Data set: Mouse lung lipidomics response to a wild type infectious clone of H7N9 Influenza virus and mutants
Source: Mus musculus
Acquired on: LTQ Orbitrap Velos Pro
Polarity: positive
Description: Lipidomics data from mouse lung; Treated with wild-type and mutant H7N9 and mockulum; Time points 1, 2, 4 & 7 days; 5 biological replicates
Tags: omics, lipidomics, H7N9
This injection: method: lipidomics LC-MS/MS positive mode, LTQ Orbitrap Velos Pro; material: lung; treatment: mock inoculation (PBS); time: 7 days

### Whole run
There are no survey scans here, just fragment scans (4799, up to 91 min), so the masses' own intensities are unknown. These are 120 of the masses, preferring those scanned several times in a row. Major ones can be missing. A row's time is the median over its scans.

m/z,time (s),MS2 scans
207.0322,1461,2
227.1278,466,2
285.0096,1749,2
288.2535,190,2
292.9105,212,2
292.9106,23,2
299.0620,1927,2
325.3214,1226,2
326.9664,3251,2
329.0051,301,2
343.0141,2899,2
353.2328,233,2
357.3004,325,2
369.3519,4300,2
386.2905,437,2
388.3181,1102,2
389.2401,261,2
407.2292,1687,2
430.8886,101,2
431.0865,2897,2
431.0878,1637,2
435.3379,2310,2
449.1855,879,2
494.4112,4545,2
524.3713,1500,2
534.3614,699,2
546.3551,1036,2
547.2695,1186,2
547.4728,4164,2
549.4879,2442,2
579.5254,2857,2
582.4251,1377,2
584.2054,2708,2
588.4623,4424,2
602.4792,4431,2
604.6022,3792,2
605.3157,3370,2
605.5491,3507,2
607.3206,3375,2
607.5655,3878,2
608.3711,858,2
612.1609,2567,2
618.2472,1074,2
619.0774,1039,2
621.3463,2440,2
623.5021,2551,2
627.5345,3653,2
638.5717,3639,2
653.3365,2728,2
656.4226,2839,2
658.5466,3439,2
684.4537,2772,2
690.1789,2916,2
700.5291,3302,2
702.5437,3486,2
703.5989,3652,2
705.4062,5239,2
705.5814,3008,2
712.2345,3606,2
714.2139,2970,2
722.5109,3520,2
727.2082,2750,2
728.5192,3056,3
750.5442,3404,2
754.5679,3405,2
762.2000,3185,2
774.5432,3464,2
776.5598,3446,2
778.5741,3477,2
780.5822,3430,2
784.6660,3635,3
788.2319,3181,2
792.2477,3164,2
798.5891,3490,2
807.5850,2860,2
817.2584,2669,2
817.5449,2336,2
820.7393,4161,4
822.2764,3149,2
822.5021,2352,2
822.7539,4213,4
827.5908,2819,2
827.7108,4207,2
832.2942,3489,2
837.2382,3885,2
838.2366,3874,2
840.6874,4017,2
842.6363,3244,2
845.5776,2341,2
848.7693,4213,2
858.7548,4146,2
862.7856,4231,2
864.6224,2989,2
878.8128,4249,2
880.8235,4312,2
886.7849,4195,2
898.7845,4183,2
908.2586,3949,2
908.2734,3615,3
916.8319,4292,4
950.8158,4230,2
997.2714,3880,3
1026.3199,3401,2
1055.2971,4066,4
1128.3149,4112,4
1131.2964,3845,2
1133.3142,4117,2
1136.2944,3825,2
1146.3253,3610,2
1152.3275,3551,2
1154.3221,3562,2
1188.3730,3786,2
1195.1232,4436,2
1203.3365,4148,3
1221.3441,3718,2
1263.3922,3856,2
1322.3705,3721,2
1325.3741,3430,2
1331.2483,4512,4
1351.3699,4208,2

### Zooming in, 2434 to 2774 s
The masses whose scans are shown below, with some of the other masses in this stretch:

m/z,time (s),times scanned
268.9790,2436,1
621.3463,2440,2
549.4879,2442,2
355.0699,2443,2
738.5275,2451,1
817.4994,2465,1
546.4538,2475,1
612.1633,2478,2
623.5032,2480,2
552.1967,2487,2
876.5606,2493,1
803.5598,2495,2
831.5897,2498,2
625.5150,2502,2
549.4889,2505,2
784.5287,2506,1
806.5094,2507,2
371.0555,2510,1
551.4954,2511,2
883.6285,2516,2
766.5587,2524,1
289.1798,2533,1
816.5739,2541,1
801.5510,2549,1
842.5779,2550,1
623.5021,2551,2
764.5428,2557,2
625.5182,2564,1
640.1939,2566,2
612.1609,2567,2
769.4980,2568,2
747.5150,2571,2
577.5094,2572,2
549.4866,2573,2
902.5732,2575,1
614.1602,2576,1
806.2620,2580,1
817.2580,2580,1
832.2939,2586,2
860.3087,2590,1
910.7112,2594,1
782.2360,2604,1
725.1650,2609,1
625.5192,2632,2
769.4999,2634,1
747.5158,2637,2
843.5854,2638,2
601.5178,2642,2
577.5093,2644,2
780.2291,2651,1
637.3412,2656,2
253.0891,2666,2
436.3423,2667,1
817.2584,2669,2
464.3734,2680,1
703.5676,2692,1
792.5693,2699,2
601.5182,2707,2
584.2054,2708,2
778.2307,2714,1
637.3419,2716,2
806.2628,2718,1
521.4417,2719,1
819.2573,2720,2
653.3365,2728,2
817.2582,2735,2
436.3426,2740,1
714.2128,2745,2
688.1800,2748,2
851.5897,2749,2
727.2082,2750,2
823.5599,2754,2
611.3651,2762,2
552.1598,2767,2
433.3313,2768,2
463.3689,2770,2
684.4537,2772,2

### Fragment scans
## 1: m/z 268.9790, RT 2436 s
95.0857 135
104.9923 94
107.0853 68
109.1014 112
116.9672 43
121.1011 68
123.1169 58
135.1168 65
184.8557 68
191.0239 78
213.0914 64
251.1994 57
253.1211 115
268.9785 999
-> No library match. No formula scored well.

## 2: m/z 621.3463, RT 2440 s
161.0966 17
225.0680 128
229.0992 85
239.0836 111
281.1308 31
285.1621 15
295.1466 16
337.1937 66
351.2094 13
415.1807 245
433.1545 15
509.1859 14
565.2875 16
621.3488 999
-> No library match. Formula candidates: C34H55O6P2+ 0.60. Top candidate: [M+H]+ of C34H54O6P2.

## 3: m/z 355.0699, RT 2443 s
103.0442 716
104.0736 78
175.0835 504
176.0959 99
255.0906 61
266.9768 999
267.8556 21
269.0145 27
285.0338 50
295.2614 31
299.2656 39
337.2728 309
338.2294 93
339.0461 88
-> Likely siloxane background ion. This scan alone may not settle the call.

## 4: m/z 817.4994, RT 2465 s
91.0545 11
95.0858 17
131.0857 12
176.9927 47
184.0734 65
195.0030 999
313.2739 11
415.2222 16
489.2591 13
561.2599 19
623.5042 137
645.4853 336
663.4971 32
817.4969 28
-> Best ion formula, uncertain: C44H75NaO10P+.

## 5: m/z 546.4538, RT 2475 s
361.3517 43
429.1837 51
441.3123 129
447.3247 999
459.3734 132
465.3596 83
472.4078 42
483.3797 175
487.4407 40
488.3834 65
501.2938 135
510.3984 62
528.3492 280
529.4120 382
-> Best ion formula, uncertain: C34H60NO4+. This scan alone may not settle the call. Some main peaks are unassigned, so the spectrum may be mixed.

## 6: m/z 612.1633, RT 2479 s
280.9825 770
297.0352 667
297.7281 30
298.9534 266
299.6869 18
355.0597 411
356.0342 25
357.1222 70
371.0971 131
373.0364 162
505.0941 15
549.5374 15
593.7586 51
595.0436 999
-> Likely siloxane background ion. This scan alone may not settle the call.

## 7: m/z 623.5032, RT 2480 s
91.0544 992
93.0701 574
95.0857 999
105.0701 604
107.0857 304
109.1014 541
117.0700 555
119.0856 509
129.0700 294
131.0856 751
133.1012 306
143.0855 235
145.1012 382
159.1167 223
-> Likely formula C41H68O5 ([M+H-H2O]+, ion C41H67O4+).

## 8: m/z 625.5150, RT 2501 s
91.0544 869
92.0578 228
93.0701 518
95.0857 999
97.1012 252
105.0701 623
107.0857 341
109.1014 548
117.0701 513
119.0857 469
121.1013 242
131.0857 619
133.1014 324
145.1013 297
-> Likely formula C41H70O5 ([M+H-H2O]+, ion C41H69O4+).

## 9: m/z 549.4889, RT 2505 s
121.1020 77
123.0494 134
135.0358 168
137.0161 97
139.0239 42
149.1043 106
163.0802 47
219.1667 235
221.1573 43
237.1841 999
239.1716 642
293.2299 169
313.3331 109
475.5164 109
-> Composition C35H65O4+; not identified further. This scan alone may not settle the call.

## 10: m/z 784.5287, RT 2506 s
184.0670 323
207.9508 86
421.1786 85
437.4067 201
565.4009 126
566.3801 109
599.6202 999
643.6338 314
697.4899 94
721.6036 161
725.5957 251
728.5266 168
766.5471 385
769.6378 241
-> Best ion formula, uncertain: C48H70N3O6+. This ion alone may not settle the call. Some main peaks are unassigned, so the spectrum may be mixed.

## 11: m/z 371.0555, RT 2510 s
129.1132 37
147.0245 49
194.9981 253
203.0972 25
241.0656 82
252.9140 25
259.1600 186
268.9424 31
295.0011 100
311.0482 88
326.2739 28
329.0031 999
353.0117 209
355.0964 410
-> Likely metal adduct ion. This scan alone may not settle the call.

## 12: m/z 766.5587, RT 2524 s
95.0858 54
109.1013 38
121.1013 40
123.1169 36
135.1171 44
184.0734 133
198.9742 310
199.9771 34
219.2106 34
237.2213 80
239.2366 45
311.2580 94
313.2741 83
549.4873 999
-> Best ion formula, uncertain: C40H81NO10P+.

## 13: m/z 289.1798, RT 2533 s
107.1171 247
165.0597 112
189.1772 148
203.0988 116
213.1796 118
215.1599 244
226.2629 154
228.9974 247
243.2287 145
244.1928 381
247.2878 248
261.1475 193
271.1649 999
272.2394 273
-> Best ion formula, uncertain: C18H25O3+. Some main peaks are unassigned, so the spectrum may be mixed.

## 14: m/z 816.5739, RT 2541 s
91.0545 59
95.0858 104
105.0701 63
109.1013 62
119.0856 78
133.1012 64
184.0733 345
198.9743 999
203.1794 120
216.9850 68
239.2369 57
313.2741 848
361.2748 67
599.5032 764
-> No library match. No formula scored well. Fragments with one fitting formula: 133.1012 C10H13+, 119.0856 C9H11+, 109.1013 C8H13+, 105.0701 C8H9+, 95.0858 C7H11+.

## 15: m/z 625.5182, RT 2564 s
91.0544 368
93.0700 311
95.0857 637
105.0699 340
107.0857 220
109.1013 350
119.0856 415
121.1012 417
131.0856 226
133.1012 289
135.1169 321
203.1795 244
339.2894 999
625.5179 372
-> Likely formula C41H70O5 ([M+H-H2O]+, ion C41H69O4+). Class: Glycerolipids.

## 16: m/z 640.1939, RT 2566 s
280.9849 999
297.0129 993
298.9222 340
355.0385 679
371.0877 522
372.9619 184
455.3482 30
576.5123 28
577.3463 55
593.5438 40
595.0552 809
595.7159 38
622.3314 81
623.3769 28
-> Likely siloxane background ion. This scan alone may not settle the call.

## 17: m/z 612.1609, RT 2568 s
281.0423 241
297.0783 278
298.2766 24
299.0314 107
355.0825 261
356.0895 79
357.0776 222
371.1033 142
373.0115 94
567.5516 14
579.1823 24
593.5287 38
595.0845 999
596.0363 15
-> Likely siloxane background ion. This scan alone may not settle the call.

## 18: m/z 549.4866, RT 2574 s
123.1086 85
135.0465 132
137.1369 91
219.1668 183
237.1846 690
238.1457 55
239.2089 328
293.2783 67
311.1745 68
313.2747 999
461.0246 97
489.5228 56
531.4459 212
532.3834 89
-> Likely formula C35H66O5 ([M+H-H2O]+, ion C35H65O4+). This scan alone may not settle the call.

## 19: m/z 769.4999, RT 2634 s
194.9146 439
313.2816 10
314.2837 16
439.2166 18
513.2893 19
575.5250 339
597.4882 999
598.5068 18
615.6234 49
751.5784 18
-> Likely formula C42H73O10P ([M+H]+, ion C42H74O10P+).

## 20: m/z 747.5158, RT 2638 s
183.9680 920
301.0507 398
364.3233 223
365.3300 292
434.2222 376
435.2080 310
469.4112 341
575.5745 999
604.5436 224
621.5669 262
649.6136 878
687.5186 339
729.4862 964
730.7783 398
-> Best ion formula, uncertain: C40H76O10P+. This ion alone may not settle the call.

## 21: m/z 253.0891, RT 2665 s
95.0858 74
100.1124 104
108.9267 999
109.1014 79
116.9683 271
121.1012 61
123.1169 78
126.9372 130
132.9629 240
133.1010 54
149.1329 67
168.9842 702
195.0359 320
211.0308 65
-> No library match. No formula scored well. Fragments with one fitting formula: 149.1329 C11H17+, 123.1169 C9H15+, 121.1012 C9H13+, 109.1014 C8H13+, 95.0858 C7H11+.

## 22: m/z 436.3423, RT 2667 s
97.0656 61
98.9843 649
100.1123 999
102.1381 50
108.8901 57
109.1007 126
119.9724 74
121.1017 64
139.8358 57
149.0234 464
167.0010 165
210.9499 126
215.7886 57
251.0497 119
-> Best ion formula, uncertain: C26H46NO4+. This ion alone may not settle the call.

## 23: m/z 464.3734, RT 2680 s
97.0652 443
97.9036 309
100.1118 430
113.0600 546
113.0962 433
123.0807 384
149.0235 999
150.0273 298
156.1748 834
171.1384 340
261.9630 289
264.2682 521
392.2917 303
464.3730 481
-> Best ion formula, uncertain: C28H50NO4+.

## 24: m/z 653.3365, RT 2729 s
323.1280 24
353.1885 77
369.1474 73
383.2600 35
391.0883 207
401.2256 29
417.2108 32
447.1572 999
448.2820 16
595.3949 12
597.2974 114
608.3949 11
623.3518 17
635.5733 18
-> Ion C36H42FN8O3+; neutral C36H41FN8O3, RDBE 20; structure open.

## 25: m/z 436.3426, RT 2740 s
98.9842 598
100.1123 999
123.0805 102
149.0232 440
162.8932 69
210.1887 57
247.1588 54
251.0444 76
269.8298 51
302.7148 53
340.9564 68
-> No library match. No formula scored well. Fragments with one fitting formula: 123.0805 C8H11O+, 100.1123 C6H14N+.

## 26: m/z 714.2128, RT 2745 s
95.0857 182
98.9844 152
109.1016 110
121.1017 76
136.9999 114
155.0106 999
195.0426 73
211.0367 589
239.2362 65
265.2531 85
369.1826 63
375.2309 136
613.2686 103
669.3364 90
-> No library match. No formula scored well. Fragments with one fitting formula: 121.1017 C9H13+, 109.1016 C8H13+, 95.0857 C7H11+.

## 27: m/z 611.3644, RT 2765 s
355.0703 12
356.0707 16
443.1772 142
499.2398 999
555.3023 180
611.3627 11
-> Best ion formula, uncertain: C40H52O3P+.
Chance of each structure for C40H51O3P [M+H]+: CC(C)(C)c1ccc(OP(Oc2ccc(-c3ccccc3)cc2)Oc2ccc(C(C)(C)C)cc2C(C)(C)C)c(C(C)(C)C)c1 (in silico): 0.10; not listed: 0.90

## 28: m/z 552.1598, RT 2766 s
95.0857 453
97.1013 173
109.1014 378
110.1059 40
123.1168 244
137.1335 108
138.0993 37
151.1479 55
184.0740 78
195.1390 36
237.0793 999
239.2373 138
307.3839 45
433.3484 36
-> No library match. No formula scored well. Fragments with one fitting formula: 151.1479 C11H19+, 123.1168 C9H15+, 109.1014 C8H13+, 97.1013 C7H13+, 95.0857 C7H11+.

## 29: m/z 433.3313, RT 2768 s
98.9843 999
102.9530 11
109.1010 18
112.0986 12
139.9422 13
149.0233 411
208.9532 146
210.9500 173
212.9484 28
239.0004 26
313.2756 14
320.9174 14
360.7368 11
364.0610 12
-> Best ion formula, uncertain: C27H45O4+. Some main peaks are unassigned, so the spectrum may be mixed.

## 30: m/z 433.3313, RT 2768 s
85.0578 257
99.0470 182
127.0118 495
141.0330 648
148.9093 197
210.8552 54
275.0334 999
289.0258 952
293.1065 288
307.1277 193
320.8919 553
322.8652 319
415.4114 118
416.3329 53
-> Best ion formula, uncertain: C27H45O4+. Some main peaks are unassigned, so the spectrum may be mixed.

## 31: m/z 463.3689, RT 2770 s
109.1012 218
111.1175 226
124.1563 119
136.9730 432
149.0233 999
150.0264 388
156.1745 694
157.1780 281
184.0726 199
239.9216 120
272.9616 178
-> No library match. No formula scored well. Fragments with one fitting formula: 156.1745 C10H22N+, 111.1175 C8H15+, 109.1012 C8H13+.

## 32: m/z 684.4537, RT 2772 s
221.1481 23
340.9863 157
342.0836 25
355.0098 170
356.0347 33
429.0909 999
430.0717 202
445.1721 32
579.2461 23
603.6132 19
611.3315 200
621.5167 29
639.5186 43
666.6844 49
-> Likely siloxane background ion. This scan alone may not settle the call.

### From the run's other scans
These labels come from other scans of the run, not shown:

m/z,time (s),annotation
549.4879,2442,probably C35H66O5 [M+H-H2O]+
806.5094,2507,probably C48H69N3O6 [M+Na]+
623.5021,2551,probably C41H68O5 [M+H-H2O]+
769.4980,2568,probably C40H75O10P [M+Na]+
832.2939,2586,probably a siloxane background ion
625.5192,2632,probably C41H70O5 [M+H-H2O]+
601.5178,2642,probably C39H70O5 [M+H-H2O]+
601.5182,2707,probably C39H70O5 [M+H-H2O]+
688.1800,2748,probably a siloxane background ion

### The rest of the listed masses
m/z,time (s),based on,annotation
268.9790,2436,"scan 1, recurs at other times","unlabelled (perhaps background, or a peak's tail)"
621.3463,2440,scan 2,unlabelled
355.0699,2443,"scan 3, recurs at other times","probably a siloxane background ion (perhaps background, or a peak's tail)"
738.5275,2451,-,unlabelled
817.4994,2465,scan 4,tentatively C44H75NaO10P+
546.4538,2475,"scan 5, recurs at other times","tentatively C34H60NO4+ (the spectrum may be mixed) (perhaps background, or a peak's tail)"
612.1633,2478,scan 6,probably a siloxane background ion
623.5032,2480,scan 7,probably C41H68O5 [M+H-H2O]+
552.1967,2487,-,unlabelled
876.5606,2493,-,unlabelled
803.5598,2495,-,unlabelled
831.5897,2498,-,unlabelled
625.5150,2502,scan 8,probably C41H70O5 [M+H-H2O]+
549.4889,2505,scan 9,probably C35H65O4+
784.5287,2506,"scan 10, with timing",probably [M+H]+ of the molecule that gives 806.5094 (C48H69N3O6)
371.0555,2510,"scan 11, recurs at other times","probably a metal adduct ion (perhaps background, or a peak's tail)"
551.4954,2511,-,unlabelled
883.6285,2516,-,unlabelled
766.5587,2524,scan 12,tentatively C40H81NO10P+
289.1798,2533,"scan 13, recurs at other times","tentatively C18H25O3+ (the spectrum may be mixed) (perhaps background, or a peak's tail)"
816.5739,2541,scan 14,unlabelled
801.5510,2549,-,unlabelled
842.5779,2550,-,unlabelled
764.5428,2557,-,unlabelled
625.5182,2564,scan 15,probably C41H70O5 [M+H-H2O]+
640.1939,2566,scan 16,probably a siloxane background ion
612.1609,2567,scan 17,probably a siloxane background ion
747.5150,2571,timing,probably [M+H]+ of the molecule that gives 769.4980 (C40H75O10P)
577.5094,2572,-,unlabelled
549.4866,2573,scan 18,probably C35H66O5 [M+H-H2O]+
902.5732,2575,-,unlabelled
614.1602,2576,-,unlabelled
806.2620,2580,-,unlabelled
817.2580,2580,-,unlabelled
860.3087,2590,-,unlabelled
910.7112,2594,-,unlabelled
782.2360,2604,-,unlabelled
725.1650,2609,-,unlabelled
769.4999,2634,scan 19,probably C42H73O10P [M+H]+
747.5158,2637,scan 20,tentatively C40H76O10P+
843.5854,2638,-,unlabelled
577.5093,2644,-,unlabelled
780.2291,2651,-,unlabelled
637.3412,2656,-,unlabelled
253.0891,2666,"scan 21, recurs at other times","unlabelled (perhaps background, or a peak's tail)"
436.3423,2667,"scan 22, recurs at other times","tentatively C26H46NO4+ (perhaps background, or a peak's tail)"
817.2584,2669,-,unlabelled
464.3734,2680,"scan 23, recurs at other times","tentatively C28H50NO4+ (perhaps background, or a peak's tail)"
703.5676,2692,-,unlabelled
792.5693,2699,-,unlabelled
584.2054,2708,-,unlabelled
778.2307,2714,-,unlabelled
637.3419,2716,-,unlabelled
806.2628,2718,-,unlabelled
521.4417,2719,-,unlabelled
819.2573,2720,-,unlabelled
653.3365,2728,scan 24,C36H42FN8O3+
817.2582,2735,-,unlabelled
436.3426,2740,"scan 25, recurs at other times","unlabelled (perhaps background, or a peak's tail)"
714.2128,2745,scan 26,unlabelled
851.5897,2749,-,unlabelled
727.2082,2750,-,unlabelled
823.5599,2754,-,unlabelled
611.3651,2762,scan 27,tentatively C40H52O3P+
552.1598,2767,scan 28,unlabelled
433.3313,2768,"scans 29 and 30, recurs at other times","tentatively C27H45O4+ (the spectrum may be mixed) (perhaps background, or a peak's tail)"
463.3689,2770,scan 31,unlabelled
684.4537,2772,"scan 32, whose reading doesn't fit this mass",unlabelled

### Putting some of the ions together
- At 2507 s, 2 masses probably come from one molecule, C48H69N3O6: 806.5094 [M+Na]+ and 784.5287 [M+H]+.
- At 2568 s, 2 masses probably come from one molecule, C40H75O10P: 769.4980 [M+Na]+ and 747.5150 [M+H]+.